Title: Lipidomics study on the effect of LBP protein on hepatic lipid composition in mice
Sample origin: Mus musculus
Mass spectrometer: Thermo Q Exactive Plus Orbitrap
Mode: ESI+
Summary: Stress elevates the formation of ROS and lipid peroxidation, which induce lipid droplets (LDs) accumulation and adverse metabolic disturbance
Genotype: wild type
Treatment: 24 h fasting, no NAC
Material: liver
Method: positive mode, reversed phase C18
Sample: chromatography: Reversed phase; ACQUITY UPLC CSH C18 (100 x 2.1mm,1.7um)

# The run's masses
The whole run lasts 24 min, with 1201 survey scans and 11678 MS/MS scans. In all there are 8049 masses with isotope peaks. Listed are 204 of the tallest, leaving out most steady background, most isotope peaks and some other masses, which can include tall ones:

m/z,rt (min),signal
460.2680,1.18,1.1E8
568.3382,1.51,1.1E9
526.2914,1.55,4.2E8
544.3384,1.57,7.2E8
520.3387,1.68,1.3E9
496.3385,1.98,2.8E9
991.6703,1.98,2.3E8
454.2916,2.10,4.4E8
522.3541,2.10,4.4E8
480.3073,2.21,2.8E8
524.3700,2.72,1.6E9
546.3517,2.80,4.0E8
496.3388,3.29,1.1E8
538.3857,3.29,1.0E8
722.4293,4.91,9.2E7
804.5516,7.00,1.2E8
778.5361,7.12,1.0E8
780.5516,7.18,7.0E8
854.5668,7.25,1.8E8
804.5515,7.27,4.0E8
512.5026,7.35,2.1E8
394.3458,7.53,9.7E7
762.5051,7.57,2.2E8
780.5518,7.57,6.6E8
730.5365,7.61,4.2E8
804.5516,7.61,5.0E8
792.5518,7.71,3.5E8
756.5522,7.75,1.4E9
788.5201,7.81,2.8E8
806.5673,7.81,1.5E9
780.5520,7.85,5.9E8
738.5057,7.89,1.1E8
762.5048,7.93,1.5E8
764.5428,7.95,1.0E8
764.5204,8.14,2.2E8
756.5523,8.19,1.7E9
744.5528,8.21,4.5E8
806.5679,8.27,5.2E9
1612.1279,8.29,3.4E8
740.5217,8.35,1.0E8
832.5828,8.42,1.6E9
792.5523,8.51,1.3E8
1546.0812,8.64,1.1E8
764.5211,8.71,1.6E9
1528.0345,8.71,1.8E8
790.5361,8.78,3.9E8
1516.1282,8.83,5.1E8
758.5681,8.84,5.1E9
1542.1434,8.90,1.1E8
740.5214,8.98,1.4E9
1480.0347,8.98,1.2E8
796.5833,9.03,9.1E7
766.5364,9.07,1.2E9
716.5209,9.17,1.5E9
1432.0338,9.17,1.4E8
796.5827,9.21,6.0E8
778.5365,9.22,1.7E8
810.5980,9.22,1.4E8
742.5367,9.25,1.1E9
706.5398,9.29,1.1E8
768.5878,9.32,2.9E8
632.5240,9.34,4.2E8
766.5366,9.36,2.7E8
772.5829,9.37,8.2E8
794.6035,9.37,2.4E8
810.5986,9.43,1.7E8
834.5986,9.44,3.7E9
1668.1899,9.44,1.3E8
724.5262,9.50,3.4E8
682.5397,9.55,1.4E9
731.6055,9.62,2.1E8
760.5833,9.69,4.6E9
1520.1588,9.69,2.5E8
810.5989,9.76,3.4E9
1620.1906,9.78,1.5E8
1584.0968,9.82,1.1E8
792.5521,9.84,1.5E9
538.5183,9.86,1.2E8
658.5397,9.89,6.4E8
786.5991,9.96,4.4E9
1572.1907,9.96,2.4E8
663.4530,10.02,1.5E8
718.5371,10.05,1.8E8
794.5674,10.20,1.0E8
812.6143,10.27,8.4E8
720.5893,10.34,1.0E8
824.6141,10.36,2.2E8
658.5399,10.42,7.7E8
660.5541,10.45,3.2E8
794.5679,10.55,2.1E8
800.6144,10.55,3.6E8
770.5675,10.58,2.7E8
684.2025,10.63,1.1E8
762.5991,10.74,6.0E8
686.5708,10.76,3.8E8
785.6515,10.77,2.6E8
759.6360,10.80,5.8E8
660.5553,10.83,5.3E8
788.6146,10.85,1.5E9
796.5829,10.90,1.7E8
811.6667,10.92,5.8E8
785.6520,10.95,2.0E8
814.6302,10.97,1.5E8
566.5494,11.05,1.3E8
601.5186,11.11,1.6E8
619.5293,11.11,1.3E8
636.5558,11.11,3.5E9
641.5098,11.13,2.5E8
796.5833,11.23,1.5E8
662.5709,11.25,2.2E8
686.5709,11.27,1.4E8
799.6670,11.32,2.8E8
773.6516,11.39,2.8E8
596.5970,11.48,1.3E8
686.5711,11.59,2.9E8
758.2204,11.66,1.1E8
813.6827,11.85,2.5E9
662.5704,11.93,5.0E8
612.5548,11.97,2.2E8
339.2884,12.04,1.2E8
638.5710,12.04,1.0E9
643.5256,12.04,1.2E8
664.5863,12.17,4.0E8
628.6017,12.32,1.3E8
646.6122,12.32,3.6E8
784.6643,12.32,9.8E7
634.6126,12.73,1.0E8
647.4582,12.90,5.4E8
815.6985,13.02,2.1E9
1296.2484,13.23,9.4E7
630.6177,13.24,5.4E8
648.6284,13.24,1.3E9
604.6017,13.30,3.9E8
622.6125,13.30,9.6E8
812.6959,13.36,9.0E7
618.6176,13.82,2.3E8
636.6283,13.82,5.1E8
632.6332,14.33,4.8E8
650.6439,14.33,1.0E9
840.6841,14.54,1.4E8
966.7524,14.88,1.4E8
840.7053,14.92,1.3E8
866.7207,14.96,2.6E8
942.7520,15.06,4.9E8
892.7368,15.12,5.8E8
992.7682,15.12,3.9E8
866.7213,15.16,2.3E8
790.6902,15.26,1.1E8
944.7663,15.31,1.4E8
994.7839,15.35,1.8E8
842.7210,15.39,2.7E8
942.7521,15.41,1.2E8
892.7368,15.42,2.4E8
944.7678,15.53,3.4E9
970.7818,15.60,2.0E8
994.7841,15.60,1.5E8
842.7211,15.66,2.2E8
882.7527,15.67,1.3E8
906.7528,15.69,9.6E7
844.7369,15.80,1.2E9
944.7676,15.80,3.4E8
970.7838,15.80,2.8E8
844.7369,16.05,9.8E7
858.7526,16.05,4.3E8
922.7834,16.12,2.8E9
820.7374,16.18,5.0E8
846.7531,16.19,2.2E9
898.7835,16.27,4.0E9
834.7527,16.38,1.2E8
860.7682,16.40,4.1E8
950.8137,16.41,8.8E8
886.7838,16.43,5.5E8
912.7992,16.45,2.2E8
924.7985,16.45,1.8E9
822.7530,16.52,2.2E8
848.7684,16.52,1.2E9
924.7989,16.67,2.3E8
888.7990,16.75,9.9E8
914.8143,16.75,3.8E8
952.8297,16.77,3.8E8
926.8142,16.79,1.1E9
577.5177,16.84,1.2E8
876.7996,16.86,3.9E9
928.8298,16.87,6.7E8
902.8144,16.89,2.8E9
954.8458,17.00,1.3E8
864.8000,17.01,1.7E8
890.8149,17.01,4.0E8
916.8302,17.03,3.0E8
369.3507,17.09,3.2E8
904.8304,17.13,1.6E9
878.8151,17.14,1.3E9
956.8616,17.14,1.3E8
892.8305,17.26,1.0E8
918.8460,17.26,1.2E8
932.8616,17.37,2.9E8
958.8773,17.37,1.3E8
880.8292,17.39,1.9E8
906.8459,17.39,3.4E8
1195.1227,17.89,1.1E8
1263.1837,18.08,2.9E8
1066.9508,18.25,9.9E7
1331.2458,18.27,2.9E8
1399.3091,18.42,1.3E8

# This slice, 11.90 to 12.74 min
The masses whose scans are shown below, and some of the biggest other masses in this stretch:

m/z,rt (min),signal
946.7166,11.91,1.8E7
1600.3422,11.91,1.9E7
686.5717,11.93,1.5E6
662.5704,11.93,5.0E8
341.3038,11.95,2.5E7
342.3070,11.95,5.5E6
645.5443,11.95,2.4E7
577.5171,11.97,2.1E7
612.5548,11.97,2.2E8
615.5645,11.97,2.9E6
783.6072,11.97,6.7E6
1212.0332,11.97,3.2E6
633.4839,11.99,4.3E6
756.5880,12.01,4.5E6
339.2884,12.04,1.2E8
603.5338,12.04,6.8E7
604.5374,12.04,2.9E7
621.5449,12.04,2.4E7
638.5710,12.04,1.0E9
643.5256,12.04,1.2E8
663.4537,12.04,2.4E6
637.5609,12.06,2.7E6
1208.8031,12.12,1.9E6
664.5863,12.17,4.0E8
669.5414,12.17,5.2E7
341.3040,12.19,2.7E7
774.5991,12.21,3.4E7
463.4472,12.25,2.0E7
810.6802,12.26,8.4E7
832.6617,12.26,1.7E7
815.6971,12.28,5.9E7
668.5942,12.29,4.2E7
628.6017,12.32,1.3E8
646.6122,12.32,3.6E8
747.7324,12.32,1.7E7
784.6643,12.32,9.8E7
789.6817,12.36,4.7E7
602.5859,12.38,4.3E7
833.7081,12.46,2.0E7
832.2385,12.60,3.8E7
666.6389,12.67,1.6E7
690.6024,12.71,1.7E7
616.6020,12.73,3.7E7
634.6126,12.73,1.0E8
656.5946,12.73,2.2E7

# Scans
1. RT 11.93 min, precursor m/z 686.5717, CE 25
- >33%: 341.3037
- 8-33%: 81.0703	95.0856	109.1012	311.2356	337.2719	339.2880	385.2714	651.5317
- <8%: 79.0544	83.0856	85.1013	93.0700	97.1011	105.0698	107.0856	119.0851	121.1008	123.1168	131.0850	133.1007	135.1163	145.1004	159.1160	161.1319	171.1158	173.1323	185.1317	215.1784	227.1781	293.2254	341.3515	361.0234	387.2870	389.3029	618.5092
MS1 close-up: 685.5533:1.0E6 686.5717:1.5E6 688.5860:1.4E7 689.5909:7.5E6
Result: The ion is C43H76NO5+. This scan alone may not settle the call.

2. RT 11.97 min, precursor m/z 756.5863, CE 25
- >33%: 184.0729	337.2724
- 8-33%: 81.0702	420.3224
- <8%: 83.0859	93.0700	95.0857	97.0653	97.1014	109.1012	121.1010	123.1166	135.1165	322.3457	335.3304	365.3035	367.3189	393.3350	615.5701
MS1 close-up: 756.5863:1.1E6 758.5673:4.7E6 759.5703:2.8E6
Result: The ion is C43H83NO7P+.

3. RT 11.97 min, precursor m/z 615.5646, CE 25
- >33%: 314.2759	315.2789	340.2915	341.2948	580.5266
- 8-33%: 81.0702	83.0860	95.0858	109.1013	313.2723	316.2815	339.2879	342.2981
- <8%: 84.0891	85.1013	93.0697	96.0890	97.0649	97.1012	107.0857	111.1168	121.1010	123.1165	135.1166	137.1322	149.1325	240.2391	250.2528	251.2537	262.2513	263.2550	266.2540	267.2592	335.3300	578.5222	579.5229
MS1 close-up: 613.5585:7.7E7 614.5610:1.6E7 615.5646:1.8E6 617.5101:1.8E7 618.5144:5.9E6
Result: Ion formula probably C36H75N2O5+. This ion alone may not settle the call.

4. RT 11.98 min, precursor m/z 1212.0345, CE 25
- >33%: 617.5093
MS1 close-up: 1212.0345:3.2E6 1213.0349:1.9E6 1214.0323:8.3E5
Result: Ion formula probably C74H140NaO10+. Some main peaks are unassigned, so the spectrum may be mixed.

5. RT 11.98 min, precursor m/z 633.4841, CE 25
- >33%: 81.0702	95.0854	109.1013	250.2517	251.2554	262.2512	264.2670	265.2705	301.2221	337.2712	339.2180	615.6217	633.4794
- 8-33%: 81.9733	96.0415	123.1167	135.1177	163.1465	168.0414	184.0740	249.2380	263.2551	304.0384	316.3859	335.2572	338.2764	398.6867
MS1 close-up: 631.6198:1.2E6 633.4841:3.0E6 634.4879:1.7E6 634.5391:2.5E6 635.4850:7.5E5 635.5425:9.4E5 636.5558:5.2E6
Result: Fragments with one fitting formula: 135.1177 C10H15+, 123.1167 C9H15+, 109.1013 C8H13+, 95.0854 C7H11+, 81.0702 C6H9+. No confident formula. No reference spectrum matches.

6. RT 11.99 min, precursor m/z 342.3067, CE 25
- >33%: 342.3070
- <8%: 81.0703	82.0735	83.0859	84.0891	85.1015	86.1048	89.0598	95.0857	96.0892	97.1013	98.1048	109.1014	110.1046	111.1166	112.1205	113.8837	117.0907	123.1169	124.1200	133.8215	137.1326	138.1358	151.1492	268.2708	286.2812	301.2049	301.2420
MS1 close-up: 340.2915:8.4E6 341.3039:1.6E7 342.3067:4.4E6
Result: Fragments with one fitting formula: 137.1326 C10H17+, 123.1169 C9H15+, 111.1166 C8H15+, 109.1014 C8H13+, 97.1013 C7H13+, 95.0857 C7H11+, 89.0598 C4H9O2+, 85.1015 C6H13+, 83.0859 C6H11+, 81.0703 C6H9+. No confident formula. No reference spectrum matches.

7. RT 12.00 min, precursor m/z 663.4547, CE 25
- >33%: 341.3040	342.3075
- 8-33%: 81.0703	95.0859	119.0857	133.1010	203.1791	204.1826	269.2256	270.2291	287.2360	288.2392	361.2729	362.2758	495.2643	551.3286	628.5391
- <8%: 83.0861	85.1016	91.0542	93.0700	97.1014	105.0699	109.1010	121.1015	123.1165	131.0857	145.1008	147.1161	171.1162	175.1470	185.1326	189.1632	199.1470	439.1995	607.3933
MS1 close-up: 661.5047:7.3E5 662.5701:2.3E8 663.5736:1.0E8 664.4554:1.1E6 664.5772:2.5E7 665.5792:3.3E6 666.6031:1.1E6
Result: The ion is C42H64O4P+. This scan alone may not settle the call. The spectrum may be mixed.

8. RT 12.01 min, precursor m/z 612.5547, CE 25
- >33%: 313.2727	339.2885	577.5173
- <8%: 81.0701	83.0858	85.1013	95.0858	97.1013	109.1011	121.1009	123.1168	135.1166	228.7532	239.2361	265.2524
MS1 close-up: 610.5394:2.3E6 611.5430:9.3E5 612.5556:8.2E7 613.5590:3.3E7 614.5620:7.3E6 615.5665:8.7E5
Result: Fragments are those of a diacylglycerol. Mass fits DG 16:0_18:1, C37H70O5, as [M+NH4]+.
Fragment ions:
- 577.5173 = C37H69O4+ (loss of H2O + NH3)
- 339.2885 = C21H39O3+
- 265.2524 = C18H33O+
- 109.1011 = C8H13+
- 95.0858 = C7H11+
- 85.1013 = C6H13+
- 83.0858 = C6H11+
- 81.0701 = C6H9+

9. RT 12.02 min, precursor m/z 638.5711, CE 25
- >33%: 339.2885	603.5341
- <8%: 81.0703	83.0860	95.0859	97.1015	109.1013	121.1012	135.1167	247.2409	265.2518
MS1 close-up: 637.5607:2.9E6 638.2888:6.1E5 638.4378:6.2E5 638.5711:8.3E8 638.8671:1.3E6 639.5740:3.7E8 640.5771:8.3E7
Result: diacylglycerol; DG 18:1_18:1; C39H72O5; [M+NH4]+. Double-bond positions are not determined.
Fragment ions:
- 603.5341 = C39H71O4+ (loss of H2O + NH3)
- 339.2885 = C21H39O3+

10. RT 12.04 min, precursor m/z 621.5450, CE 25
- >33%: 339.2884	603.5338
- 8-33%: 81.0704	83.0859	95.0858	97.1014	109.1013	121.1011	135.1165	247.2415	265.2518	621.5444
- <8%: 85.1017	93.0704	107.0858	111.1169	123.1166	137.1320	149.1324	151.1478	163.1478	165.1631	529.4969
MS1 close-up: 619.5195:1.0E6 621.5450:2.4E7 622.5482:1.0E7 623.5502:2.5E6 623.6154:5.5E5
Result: Elutes with scan 9, and together they fit one molecule, C39H72O5, as [M+NH4]+ there and [M+H]+ here. The ion is then C39H73O5+.
Fragment ions:
- 621.5444 = C39H73O5+ (precursor)
- 603.5338 = C39H71O4+ (loss of H2O)
- 529.4969 = C36H65O2+ (loss of C3H8O3)
- 339.2884 = C21H39O3+
- 265.2518 = C18H33O+
- 247.2415 = C18H31+
- 149.1324 = C11H17+
- 135.1165 = C10H15+
- 123.1166 = C9H15+
- 121.1011 = C9H13+
- 111.1169 = C8H15+
- 109.1013 = C8H13+
- 97.1014 = C7H13+
- 95.0858 = C7H11+
- 83.0859 = C6H11+
- 81.0704 = C6H9+

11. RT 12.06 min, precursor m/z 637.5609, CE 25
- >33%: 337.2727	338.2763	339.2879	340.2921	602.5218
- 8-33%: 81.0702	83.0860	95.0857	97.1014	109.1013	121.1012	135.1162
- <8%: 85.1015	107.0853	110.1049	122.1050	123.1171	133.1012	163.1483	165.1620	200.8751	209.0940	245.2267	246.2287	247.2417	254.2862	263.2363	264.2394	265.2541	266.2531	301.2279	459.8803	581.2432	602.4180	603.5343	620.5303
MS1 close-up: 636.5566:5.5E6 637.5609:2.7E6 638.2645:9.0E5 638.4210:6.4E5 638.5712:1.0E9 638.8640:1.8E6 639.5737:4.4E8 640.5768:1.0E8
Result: Ion formula probably C39H74NO5+. The selected precursor is its M+1 isotope peak.

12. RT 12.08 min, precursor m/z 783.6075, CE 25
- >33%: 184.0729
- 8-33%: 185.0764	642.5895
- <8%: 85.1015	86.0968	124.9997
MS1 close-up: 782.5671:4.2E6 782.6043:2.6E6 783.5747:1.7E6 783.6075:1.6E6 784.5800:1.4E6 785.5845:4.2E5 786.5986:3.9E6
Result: Ion formula probably C45H85NO7P+. Confidence 0.89. Class: Glycerophospholipids. The selected precursor is its M+1 isotope peak. The spectrum may be mixed.

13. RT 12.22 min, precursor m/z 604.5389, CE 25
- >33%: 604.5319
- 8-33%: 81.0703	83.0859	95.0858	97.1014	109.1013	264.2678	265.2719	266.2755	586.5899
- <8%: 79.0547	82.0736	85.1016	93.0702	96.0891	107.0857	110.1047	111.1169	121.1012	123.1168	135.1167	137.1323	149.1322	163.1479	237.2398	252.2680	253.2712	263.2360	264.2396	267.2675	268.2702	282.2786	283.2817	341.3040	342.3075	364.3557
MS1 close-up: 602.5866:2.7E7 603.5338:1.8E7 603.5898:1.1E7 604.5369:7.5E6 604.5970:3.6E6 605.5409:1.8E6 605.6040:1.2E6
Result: Fragments with one fitting formula: 163.1479 C12H19+, 149.1322 C11H17+, 137.1323 C10H17+, 135.1167 C10H15+, 123.1168 C9H15+, 121.1012 C9H13+, 111.1169 C8H15+, 109.1013 C8H13+, 107.0857 C8H11+, 97.1014 C7H13+, 95.0858 C7H11+, 93.0702 C7H9+, 85.1016 C6H13+, 83.0859 C6H11+, 81.0703 C6H9+, 79.0547 C6H7+. No confident formula. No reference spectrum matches.

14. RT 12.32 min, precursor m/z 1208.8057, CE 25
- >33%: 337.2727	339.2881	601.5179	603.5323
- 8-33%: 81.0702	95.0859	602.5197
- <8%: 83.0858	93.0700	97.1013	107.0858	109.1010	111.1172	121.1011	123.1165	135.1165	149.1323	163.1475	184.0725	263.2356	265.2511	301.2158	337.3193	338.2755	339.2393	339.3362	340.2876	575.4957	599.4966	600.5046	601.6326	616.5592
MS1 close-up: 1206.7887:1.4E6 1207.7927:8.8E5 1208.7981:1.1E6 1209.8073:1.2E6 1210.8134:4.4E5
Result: Ion formula probably C63H120NO16P2+. Some main peaks are unassigned, so the spectrum may be mixed.

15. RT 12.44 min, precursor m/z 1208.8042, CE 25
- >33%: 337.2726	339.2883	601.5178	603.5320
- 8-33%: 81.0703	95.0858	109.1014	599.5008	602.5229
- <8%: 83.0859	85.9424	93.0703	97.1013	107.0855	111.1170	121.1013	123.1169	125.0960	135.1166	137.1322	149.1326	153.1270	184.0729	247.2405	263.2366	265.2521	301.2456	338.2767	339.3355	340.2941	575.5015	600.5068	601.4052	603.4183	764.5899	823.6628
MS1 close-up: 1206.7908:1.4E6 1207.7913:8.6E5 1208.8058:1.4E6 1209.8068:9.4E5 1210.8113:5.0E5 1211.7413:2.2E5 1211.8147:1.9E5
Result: Ion formula probably C63H120NO16P2+. Some main peaks are unassigned, so the spectrum may be mixed.

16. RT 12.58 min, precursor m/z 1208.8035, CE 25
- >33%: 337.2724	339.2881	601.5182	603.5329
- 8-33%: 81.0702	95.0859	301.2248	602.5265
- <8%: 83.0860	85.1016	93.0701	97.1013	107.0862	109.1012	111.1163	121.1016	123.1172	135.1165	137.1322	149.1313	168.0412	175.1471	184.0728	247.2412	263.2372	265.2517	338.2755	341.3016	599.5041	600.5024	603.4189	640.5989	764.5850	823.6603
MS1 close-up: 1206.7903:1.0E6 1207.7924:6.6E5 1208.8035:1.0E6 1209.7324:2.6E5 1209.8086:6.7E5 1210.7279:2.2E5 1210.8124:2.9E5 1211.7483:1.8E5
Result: Ion formula probably C63H120NO16P2+. Some main peaks are unassigned, so the spectrum may be mixed.

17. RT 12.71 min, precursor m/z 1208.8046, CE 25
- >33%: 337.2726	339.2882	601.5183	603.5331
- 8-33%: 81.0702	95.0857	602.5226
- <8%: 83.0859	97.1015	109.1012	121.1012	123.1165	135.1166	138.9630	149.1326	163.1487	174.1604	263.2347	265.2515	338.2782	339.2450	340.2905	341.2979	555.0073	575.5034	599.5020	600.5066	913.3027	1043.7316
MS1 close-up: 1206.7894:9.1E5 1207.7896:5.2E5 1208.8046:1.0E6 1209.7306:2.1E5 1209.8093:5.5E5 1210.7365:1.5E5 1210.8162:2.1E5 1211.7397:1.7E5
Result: Ion formula probably C63H120NO16P2+. Some main peaks are unassigned, so the spectrum may be mixed.

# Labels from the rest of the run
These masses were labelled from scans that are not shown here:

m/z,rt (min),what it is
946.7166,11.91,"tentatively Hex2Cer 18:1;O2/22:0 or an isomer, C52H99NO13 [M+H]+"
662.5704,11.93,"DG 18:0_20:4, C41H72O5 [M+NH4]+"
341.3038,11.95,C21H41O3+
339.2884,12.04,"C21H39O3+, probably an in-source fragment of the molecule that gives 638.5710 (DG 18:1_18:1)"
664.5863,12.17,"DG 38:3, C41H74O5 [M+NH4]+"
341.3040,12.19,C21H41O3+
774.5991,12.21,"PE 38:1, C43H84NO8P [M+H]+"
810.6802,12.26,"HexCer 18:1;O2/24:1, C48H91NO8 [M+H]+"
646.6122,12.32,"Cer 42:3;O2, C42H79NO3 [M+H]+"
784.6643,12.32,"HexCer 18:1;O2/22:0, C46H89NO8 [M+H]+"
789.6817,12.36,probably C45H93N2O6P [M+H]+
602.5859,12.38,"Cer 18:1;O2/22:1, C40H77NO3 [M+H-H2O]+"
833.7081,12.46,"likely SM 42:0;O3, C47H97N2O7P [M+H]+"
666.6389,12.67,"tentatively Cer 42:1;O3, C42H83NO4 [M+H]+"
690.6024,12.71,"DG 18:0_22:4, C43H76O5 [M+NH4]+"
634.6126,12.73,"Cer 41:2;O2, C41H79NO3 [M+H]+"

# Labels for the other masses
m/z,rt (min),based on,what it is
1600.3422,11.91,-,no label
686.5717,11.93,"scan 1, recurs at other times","probably C43H76NO5+ (perhaps background, or a peak's tail)"
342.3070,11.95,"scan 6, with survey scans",probably an isotope peak of 341.3038
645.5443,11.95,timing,probably [M+H]+ of the molecule that gives 662.5704 (DG 18:0_20:4)
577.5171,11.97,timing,probably [M+H-H2O]+ of the molecule that gives 612.5548 (DG 16:0_18:1)
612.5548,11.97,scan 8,"DG 16:0_18:1, C37H70O5 [M+NH4]+"
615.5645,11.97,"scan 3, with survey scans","probably an isotope peak of 612.5548, and not the ion that its scan alone suggests"
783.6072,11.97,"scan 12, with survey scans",probably an isotope peak of 782.6046
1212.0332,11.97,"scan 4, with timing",probably [2M+Na]+ of the molecule that gives 612.5548 (DG 16:0_18:1)
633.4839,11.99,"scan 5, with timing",probably [M+K]+ of the molecule that gives 612.5548 (DG 16:0_18:1)
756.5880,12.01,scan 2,probably C43H83NO7P+
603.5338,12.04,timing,probably [M+H-H2O]+ of the molecule that gives 638.5710 (DG 18:1_18:1)
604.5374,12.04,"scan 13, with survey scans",probably an isotope peak of 603.5338
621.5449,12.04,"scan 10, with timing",probably [M+H]+ of the molecule that gives 638.5710 (DG 18:1_18:1)
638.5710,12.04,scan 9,"DG 18:1_18:1, C39H72O5 [M+NH4]+"
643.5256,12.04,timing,probably [M+Na]+ of the molecule that gives 638.5710 (DG 18:1_18:1)
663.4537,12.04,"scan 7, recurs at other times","probably C42H64O4P+ (the spectrum may be mixed) (perhaps background, or a peak's tail)"
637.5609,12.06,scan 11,perhaps an isotope peak of C39H74NO5+
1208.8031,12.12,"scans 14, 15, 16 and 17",tentatively C63H120NO16P2+ (the spectrum may be mixed)
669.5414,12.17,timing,probably [M+Na]+ of the molecule that gives 664.5863 (DG 38:3)
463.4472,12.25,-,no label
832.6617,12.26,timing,probably [M+Na]+ of the molecule that gives 810.6802 (HexCer 18:1;O2/24:1)
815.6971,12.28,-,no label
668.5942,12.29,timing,probably [M+Na]+ of the molecule that gives 646.6122 (Cer 42:3;O2)
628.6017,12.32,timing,probably [M+H-H2O]+ of the molecule that gives 646.6122 (Cer 42:3;O2)
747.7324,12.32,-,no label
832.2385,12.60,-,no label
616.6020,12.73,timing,probably [M+H-H2O]+ of the molecule that gives 634.6126 (Cer 41:2;O2)
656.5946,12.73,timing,probably [M+Na]+ of the molecule that gives 634.6126 (Cer 41:2;O2)

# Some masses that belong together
- At 11.93 min, 2 masses probably come from one molecule, DG 18:0_20:4 (C41H72O5): 662.5704 [M+NH4]+ and 645.5443 [M+H]+.
- At 11.97 min, 4 masses probably come from one molecule, DG 16:0_18:1 (C37H70O5): 612.5548 [M+NH4]+, 633.4839 [M+K]+, 577.5171 [M+H-H2O]+ and 1212.0332 [2M+Na]+.
- At 12.04 min, 5 masses probably come from one molecule, DG 18:1_18:1 (C39H72O5): 638.5710 [M+NH4]+, 621.5449 [M+H]+, 643.5256 [M+Na]+, 603.5338 [M+H-H2O]+ and 339.2884 fragment.
- At 12.17 min, 2 masses probably come from one molecule, DG 38:3 (C41H74O5): 664.5863 [M+NH4]+ and 669.5414 [M+Na]+.
- At 12.26 min, 2 masses probably come from one molecule, HexCer 18:1;O2/24:1 (C48H91NO8): 810.6802 [M+H]+ and 832.6617 [M+Na]+.
- At 12.32 min, 3 masses probably come from one molecule, Cer 42:3;O2 (C42H79NO3): 646.6122 [M+H]+, 668.5942 [M+Na]+ and 628.6017 [M+H-H2O]+.
- At 12.73 min, 3 masses probably come from one molecule, Cer 41:2;O2 (C41H79NO3): 634.6126 [M+H]+, 656.5946 [M+Na]+ and 616.6020 [M+H-H2O]+.